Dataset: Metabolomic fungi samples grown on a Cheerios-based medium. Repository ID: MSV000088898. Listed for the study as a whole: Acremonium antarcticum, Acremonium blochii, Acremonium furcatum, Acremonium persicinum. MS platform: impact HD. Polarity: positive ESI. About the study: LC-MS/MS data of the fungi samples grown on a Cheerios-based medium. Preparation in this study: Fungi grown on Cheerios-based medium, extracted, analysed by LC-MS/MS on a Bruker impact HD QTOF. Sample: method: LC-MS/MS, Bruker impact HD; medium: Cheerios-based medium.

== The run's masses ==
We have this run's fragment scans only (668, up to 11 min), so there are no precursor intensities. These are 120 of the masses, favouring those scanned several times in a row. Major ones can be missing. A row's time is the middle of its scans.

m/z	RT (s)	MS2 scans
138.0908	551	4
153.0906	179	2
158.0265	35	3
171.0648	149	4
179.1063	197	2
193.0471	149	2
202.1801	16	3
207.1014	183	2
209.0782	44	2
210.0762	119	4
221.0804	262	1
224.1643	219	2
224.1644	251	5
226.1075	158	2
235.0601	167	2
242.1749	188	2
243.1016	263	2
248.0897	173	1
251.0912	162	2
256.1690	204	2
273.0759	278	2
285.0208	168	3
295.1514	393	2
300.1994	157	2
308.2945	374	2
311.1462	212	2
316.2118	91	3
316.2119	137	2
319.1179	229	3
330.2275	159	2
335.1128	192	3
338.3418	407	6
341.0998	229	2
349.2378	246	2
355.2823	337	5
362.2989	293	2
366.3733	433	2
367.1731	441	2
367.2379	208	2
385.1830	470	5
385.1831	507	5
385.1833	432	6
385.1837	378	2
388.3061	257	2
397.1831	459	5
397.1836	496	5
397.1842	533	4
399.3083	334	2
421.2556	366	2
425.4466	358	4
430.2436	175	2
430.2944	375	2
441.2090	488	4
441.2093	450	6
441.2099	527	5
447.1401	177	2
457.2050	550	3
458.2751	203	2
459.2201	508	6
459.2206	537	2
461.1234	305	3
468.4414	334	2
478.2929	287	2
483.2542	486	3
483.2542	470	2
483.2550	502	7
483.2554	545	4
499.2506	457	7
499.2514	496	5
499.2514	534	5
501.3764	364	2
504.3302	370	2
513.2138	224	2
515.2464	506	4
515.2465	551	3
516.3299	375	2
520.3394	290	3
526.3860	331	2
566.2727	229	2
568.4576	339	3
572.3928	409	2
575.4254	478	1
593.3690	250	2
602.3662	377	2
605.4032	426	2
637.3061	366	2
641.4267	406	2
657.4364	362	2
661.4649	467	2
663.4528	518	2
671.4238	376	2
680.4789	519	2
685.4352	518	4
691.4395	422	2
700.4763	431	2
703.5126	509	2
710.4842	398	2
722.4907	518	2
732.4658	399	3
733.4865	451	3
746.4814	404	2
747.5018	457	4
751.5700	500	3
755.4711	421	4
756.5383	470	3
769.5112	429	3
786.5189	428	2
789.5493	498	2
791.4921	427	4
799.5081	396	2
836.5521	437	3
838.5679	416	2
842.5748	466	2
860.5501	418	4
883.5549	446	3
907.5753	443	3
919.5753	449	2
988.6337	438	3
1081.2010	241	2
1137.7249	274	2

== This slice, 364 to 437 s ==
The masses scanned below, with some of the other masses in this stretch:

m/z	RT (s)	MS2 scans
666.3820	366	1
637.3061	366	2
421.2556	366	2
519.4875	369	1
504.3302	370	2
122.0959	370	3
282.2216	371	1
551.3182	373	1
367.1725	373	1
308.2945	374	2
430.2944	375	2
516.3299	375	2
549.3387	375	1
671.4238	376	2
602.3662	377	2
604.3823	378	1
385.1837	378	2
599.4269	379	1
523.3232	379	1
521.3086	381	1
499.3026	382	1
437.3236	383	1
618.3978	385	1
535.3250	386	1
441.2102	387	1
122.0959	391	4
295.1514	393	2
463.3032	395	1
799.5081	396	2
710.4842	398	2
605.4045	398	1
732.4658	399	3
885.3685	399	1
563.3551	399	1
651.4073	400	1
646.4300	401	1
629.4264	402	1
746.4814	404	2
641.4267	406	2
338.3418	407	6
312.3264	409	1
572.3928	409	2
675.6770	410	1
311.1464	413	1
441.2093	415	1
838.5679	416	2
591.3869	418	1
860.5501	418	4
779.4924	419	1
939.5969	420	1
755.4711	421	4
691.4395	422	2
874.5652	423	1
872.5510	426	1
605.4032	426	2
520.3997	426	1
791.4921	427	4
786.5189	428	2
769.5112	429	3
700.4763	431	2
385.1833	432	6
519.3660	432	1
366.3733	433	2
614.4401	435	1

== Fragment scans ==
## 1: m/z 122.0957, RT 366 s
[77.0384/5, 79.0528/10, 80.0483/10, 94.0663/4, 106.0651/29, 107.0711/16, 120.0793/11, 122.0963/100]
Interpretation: Mass differences fit C3H6 to 80.0483, C2H7N to 77.0384. Small ions: 106.0651 C7H8N+, 77.0384 C6H5+.

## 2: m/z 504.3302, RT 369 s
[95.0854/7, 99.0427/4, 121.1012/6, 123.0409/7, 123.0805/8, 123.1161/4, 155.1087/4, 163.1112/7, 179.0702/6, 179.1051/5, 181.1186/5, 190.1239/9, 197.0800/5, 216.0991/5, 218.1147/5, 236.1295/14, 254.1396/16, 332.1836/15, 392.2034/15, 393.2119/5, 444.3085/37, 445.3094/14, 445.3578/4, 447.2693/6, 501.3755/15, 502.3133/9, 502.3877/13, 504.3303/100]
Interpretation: Ion formula probably C27H47NNaO6+. A better scan would help confirm this. (p = 0.75).
Peak assignments: 504.3303 precursor; 447.2693 C24H40NaO6+ (loss of C3H7N); 444.3085 C25H43NNaO4+ (loss of C2H4O2); 393.2119 C19H32NNaO6+•; 392.2034 C19H31NNaO6+; 332.1836 C17H27NNaO4+; 218.1147 C11H17NNaO2+; 216.0991 C11H15NNaO2+; 197.0800 C10H13O4+; 181.1186 C9H18NaO2+; 179.0702 C10H11O3+; 163.1112 C11H15O+; 123.1161 C9H15+; 121.1012 C9H13+; 95.0854 C7H11+

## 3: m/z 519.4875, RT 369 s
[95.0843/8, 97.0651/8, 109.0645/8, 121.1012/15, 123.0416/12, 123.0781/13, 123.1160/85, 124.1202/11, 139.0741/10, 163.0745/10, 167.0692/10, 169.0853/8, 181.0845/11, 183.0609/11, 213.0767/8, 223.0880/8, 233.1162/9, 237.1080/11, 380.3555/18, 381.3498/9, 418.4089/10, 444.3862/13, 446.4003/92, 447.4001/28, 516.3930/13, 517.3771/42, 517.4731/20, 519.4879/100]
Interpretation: Ion formula probably C33H63N2O2+. A better scan would help confirm this.

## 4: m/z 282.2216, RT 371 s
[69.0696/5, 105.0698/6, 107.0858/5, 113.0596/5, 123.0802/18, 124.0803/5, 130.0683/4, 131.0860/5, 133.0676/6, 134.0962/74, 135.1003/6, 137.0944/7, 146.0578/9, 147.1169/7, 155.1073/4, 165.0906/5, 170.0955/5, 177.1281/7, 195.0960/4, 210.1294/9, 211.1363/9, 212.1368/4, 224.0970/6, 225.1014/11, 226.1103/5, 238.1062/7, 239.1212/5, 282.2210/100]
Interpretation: C20H28N+; most likely C20H27N as [M+H]+. No structure assigned. (p = 0.85).
Peak assignments: 282.2210 precursor; 170.0955 C12H12N+; 147.1169 C11H15+; 134.0962 C9H12N+; 131.0860 C10H11+; 107.0858 C8H11+; 105.0698 C8H9+; 69.0696 C5H9+
Candidates for C20H27N [M+H]+, with the chance of each: DBDPA, CC(C)(C)c1ccc(Nc2ccc(C(C)(C)C)cc2)cc1: 15%; N-phenyl-4-(2,4,4-trimethylpentan-2-yl)aniline, CC(C)(C)CC(C)(C)c1ccc(Nc2ccccc2)cc1: 10%; not listed: 75%

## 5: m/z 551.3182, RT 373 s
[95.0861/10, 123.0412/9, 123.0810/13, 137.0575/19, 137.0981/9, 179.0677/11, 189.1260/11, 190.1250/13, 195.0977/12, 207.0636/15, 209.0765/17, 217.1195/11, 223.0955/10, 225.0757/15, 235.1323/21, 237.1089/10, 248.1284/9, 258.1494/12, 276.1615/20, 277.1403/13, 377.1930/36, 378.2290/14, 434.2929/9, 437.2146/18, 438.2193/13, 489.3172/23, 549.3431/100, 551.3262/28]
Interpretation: No annotation.

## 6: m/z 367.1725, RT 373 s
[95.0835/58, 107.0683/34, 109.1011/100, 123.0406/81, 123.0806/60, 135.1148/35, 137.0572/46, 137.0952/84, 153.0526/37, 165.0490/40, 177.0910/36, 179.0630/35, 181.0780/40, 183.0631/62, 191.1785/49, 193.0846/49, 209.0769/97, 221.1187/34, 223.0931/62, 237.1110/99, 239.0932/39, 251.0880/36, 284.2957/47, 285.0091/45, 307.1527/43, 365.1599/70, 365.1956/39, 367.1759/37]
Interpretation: Ion formula probably C17H28NaO7+. (p = 0.57).
Peak assignments: 367.1759 precursor; 307.1527 C17H23O5+; 251.0880 C11H16NaO5+; 237.1110 C13H17O4+; 223.0931 C10H16NaO4+; 193.0846 C11H13O3+; 191.1785 C14H23+; 183.0631 C7H12NaO4+; 177.0910 C11H13O2+; 153.0526 C6H10NaO3+; 137.0952 C9H13O+; 137.0572 C6H10NaO2+; 109.1011 C8H13+

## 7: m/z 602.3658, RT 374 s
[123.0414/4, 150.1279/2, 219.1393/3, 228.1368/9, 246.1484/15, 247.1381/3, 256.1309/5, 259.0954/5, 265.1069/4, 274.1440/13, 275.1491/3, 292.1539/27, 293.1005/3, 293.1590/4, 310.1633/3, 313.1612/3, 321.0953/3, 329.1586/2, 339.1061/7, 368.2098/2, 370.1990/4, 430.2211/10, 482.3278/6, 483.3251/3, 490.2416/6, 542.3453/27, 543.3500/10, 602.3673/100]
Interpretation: Ion formula probably C32H53NNaO8+. (p = 0.63).
Peak assignments: 602.3673 precursor; 542.3453 C30H49NNaO6+ (loss of C2H4O2); 490.2416 C24H37NNaO8+; 370.1990 C20H29NNaO4+; 339.1061 C16H19O8+; 329.1586 C16H25O7+; 321.0953 C16H17O7+; 313.1612 C14H26NaO6+; 310.1633 C16H24NO5+; 293.1005 C15H17O6+; 292.1539 C16H22NO4+; 274.1440 C16H20NO3+; 265.1069 C14H17O5+; 259.0954 C15H15O4+; 256.1309 C14H19NNaO2+; 246.1484 C15H20NO2+; 150.1279 C10H16N+

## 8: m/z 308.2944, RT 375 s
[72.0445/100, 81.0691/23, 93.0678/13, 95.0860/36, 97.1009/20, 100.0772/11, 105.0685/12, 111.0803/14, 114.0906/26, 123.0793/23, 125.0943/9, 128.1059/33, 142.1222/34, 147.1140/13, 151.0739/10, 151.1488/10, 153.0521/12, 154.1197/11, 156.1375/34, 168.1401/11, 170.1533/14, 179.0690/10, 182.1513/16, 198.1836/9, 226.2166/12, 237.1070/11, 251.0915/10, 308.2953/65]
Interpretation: Tentatively the lipid FA 18:2 amide of dimethylamine (C20H37NO, [M+H]+). (p = 0.53).
Peak assignments: 308.2953 precursor; 226.2166 C14H28NO+ (loss of C6H10); 170.1533 C10H20NO+; 156.1375 C9H18NO+; 151.1488 C11H19+; 142.1222 C8H16NO+; 128.1059 C7H14NO+; 114.0906 C6H12NO+; 111.0803 C7H11O+; 97.1009 C7H13+; 95.0860 C7H11+; 81.0691 C6H9+; 72.0445 C3H6NO+

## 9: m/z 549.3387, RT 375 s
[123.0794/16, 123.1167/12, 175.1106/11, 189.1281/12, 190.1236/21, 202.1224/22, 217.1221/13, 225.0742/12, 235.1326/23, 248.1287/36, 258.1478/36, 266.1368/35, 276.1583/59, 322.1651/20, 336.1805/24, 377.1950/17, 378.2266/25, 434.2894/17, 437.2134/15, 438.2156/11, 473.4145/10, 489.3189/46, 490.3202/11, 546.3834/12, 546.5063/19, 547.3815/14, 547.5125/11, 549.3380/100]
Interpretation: Small ions: 123.1167 C9H15+.

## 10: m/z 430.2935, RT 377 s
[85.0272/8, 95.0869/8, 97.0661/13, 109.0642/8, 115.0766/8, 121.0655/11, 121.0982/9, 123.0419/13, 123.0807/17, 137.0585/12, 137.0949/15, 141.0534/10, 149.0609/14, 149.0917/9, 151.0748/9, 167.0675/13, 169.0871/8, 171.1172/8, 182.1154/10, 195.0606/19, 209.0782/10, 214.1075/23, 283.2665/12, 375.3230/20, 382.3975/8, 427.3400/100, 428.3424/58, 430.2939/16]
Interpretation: Ion formula probably C26H40NO4+. A better scan would help confirm this. Much of the strong signal is not assigned to this ion.

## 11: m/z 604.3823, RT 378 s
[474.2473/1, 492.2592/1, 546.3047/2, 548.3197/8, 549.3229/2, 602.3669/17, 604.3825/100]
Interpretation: Mass differences fit C4H8 to 548.3197. Tentative formulas, best first: C34H54NO8+, score 0.12.

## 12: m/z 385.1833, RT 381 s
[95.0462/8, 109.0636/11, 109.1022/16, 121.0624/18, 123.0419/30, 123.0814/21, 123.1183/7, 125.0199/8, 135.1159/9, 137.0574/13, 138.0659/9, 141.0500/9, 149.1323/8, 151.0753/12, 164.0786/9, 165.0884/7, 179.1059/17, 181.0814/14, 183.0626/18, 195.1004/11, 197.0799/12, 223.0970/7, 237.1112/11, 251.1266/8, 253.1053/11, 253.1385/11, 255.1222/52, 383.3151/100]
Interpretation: Small ions: 151.0753 C9H11O2+, 149.1323 C11H17+, 138.0659 C6H8N3O+.

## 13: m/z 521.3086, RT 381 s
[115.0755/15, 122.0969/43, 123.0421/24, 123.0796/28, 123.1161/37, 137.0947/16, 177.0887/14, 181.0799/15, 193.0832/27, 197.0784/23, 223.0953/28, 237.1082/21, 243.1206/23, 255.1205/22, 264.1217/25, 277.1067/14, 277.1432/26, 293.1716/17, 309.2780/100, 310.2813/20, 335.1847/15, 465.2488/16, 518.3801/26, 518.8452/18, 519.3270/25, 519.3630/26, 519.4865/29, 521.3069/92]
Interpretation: C27H46NaO8+; most likely C27H46O8 as [M+Na]+. No structure assigned. A better scan would help confirm this. (p = 0.78).
Peak assignments: 521.3069 precursor; 335.1847 C19H27O5+; 309.2780 C20H37O2+; 293.1716 C15H26NaO4+; 277.1432 C16H21O4+; 277.1067 C15H17O5+; 255.1205 C11H20NaO5+; 243.1206 C10H20NaO5+; 223.0953 C12H15O4+; 197.0784 C8H14NaO4+; 193.0832 C9H14NaO3+; 177.0887 C9H14NaO2+; 123.1161 C9H15+; 115.0755 C6H11O2+

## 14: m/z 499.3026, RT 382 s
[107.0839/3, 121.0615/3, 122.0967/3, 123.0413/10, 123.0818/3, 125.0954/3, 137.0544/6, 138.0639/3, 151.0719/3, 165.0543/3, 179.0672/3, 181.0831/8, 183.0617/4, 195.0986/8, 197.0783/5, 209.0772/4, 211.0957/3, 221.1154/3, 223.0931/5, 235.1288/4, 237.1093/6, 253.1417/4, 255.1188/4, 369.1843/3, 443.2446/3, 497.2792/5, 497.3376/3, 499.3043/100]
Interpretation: Ion formula probably C28H44NaO6+. (p = 0.59).
Peak assignments: 499.3043 precursor; 255.1188 C11H20NaO5+; 237.1093 C11H18NaO4+; 223.0931 C10H16NaO4+; 211.0957 C11H15O4+; 209.0772 C9H14NaO4+; 197.0783 C8H14NaO4+; 195.0986 C9H16NaO3+; 183.0617 C7H12NaO4+; 181.0831 C8H14NaO3+; 179.0672 C8H12NaO3+; 165.0543 C9H9O3+; 151.0719 C7H12NaO2+; 125.0954 C8H13O+; 121.0615 C6H10NaO+

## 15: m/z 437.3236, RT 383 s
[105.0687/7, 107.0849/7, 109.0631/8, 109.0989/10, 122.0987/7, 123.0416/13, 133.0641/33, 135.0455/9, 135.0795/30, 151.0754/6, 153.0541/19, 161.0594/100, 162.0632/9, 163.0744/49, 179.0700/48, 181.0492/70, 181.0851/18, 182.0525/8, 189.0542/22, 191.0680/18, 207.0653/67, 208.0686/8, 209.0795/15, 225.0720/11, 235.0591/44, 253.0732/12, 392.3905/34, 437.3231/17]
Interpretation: Small ions: 153.0541 C8H9O3+, 151.0754 C9H11O2+, 107.0849 C8H11+. Tentative formulas, best first: C24H46NaO5+, score 0.09.

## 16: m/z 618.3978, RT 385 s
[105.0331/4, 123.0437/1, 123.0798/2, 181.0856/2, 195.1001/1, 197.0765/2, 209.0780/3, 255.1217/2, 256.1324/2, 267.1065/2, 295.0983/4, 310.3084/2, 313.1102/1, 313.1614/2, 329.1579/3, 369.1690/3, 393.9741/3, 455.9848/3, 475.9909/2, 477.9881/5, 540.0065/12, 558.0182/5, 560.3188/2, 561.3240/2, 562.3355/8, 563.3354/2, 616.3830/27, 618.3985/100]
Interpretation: Mass differences fit C4H8 to 562.3355.

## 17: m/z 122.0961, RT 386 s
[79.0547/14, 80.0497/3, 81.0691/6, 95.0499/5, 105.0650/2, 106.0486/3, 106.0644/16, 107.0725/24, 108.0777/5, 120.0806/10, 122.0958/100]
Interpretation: C8H12N+; most likely C8H11N as [M+H]+. No structure assigned. (p = 0.88).
Peak assignments: 122.0958 precursor; 107.0725 C7H9N+•; 106.0644 C7H8N+ (loss of CH4); 81.0691 C6H9+ (loss of C2H3N); 80.0497 C5H6N+ (loss of C3H6); 79.0547 C6H7+ (loss of C2H5N)
Candidates for C8H11N [M+H]+, with the chance of each: 2,4,6-Trimethylpyridine, Cc1cc(C)nc(C)c1: 21%; 3,5-Xylidine, Cc1cc(C)cc(N)c1: 4%; 2,3-Xylidine, Cc1cccc(N)c1C: 3%; 2,4-Dimethylaniline, Cc1ccc(N)c(C)c1: 3%; not listed: 69%

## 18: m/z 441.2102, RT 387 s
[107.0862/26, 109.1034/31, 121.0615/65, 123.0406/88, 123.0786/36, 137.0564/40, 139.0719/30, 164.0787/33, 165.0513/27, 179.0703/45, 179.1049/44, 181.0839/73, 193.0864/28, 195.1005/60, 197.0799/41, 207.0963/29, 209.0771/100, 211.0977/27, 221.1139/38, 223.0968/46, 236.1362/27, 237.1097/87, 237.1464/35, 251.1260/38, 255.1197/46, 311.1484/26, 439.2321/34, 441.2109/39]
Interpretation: C20H34NaO9+; most likely C20H34O9 as [M+Na]+. No structure assigned. A better scan would help confirm this. (p = 0.80).
Peak assignments: 441.2109 precursor; 311.1484 C16H23O6+; 255.1197 C11H20NaO5+; 237.1464 C12H22NaO3+; 237.1097 C11H18NaO4+; 223.0968 C12H15O4+; 221.1139 C11H18NaO3+; 209.0771 C9H14NaO4+; 197.0799 C10H13O4+; 195.1005 C11H15O3+; 193.0864 C11H13O3+; 181.0839 C8H14NaO3+; 179.1049 C9H16NaO2+; 179.0703 C10H11O3+; 165.0513 C7H10NaO3+; 139.0719 C6H12NaO2+; 137.0564 C6H10NaO2+; 121.0615 C6H10NaO+; 107.0862 C8H11+

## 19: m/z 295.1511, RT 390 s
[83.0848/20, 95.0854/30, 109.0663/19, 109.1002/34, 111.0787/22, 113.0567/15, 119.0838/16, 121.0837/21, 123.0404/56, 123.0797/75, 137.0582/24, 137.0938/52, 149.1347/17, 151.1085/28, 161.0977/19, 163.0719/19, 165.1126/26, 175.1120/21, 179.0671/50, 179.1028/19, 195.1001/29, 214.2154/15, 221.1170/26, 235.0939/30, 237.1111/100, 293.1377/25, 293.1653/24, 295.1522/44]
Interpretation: Small ions: 95.0854 C7H11+, 83.0848 C6H11+.

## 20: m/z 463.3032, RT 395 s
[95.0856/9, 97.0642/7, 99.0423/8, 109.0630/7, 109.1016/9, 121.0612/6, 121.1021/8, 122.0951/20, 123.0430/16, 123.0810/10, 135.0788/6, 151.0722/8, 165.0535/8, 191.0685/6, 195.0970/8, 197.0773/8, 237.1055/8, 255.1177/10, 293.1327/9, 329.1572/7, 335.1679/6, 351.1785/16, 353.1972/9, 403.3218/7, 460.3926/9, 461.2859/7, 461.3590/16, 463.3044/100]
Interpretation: Ion formula probably C25H44NaO6+. The call may need more than this one scan.

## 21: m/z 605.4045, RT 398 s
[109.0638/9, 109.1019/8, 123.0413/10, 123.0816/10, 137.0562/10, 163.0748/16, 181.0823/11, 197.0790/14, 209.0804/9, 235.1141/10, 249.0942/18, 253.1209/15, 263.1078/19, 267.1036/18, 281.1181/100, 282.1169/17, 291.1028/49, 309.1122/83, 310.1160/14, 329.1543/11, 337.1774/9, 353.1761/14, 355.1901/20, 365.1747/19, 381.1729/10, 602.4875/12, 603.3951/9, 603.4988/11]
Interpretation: Ion formula probably C35H57O8+. A better scan would help confirm this.

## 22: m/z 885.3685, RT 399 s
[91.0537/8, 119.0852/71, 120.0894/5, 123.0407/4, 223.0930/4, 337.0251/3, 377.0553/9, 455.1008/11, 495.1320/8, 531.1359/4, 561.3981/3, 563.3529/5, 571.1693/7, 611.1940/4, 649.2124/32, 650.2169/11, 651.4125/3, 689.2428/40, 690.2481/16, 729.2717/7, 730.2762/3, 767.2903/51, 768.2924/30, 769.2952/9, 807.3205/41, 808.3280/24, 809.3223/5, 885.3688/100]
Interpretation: Mass differences fit C6H6 to 807.3205. Small ions: 119.0852 C9H11+, 91.0537 C7H7+.

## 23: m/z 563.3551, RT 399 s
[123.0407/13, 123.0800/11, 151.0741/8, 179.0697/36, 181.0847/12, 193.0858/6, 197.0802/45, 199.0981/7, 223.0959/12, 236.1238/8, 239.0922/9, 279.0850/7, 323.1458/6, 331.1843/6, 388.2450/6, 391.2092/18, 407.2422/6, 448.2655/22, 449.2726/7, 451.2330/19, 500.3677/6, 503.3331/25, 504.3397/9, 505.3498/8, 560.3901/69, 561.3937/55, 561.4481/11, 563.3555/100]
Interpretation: Ion formula probably C30H52NaO8+. (p = 0.71).
Peak assignments: 563.3555 precursor; 504.3397 C28H49NaO6+•; 503.3331 C28H48NaO6+ (loss of C2H4O2); 407.2422 C23H35O6+; 391.2092 C20H32NaO6+; 323.1458 C15H24NaO6+; 279.0850 C14H15O6+; 223.0959 C12H15O4+; 197.0802 C10H13O4+; 193.0858 C11H13O3+; 181.0847 C10H13O3+; 179.0697 C10H11O3+; 151.0741 C9H11O2+

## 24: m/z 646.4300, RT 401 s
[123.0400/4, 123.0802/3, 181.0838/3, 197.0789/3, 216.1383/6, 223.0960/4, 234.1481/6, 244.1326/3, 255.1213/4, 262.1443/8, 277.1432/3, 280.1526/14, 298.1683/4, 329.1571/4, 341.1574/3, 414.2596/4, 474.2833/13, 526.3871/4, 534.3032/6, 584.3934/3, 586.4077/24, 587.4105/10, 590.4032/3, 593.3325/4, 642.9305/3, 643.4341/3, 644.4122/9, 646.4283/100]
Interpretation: Ion formula probably C35H61NNaO8+. (p = 0.69).
Peak assignments: 646.4283 precursor; 586.4077 C33H57NNaO6+ (loss of C2H4O2); 534.3032 C27H45NNaO8+; 474.2833 C25H41NNaO6+; 414.2596 C23H37NNaO4+; 341.1574 C15H26NaO7+; 329.1571 C14H26NaO7+; 277.1432 C16H21O4+; 262.1443 C15H20NO3+; 255.1213 C13H19O5+; 244.1326 C15H18NO2+; 234.1481 C14H20NO2+; 223.0960 C12H15O4+; 216.1383 C14H18NO+; 197.0789 C8H14NaO4+; 181.0838 C8H14NaO3+

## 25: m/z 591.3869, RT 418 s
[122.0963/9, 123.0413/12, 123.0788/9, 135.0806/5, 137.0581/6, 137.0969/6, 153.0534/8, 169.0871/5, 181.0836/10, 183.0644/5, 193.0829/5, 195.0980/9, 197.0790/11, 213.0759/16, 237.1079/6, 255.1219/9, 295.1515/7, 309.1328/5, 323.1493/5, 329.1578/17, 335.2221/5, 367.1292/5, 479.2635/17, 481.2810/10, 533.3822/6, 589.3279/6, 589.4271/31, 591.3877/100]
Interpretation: Small ions: 135.0806 C9H11O+, 122.0963 C8H12N+.

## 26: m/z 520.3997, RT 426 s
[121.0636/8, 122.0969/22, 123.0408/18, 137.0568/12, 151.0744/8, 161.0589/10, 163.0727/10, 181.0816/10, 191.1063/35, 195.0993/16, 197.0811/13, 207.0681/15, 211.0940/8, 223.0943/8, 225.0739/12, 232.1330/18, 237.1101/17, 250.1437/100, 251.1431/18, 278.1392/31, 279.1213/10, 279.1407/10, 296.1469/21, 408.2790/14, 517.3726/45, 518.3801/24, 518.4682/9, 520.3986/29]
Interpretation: Ion formula probably C31H54NO5+. (p = 0.57).
Peak assignments: 520.3986 precursor; 279.1213 C15H19O5+; 278.1392 C15H20NO4+; 251.1431 C18H19O+; 250.1437 C14H20NO3+; 232.1330 C14H18NO2+; 197.0811 C10H13O4+; 191.1063 C12H15O2+; 161.0589 C10H9O2+; 151.0744 C9H11O2+; 122.0969 C8H12N+; 121.0636 C8H9O+

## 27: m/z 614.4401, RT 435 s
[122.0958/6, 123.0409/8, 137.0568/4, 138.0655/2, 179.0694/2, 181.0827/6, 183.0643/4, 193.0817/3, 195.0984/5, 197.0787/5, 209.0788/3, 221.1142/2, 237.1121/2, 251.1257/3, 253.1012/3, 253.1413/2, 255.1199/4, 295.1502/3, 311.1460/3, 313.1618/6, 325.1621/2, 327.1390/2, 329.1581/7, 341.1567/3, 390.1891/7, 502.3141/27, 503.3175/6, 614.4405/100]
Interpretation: Small ions: 138.0655 C6H8N3O+, 122.0958 C8H12N+.

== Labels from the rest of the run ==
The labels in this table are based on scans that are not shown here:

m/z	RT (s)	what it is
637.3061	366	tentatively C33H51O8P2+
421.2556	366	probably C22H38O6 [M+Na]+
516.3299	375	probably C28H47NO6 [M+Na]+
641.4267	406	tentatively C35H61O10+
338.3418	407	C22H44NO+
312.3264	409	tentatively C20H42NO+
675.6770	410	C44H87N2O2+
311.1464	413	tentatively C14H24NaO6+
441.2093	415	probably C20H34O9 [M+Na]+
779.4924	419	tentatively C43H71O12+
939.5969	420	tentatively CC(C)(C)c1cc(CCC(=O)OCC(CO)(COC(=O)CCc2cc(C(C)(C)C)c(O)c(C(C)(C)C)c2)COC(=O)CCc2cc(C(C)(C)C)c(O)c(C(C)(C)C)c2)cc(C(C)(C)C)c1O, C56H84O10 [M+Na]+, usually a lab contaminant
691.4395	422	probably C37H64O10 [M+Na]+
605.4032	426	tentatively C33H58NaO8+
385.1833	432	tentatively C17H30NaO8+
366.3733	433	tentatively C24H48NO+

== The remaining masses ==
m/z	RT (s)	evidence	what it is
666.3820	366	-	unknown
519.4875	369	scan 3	tentatively C33H63N2O2+
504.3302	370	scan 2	tentatively C27H47NNaO6+
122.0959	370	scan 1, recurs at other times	unknown (perhaps background, or a peak's tail)
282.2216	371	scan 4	probably C20H27N [M+H]+
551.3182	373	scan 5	unknown
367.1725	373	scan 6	tentatively C17H28NaO7+
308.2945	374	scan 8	tentatively FA 18:2 amide of dimethylamine, C20H37NO [M+H]+
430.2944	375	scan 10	tentatively C26H40NO4+ (the spectrum may be mixed)
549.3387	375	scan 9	unknown
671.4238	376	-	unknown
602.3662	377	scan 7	tentatively C32H53NNaO8+
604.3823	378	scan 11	unknown
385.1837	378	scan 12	unknown
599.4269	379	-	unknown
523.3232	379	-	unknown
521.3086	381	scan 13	probably C27H46O8 [M+Na]+
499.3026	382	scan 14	tentatively C28H44NaO6+
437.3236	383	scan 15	unknown
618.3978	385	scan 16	unknown
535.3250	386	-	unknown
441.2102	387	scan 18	probably C20H34O9 [M+Na]+
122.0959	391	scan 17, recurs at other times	probably C8H11N [M+H]+ (perhaps background, or a peak's tail)
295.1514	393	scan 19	unknown
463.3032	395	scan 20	tentatively C25H44NaO6+
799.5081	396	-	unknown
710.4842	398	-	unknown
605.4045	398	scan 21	tentatively C35H57O8+
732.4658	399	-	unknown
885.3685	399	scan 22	unknown
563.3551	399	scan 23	tentatively C30H52NaO8+
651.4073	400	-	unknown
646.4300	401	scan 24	tentatively C35H61NNaO8+
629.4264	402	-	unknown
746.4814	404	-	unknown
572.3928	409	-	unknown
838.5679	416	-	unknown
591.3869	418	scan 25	unknown
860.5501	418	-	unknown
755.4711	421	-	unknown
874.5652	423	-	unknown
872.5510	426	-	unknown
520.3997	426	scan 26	tentatively C31H54NO5+
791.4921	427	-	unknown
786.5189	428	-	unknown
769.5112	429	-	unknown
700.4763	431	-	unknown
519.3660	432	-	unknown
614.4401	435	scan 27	unknown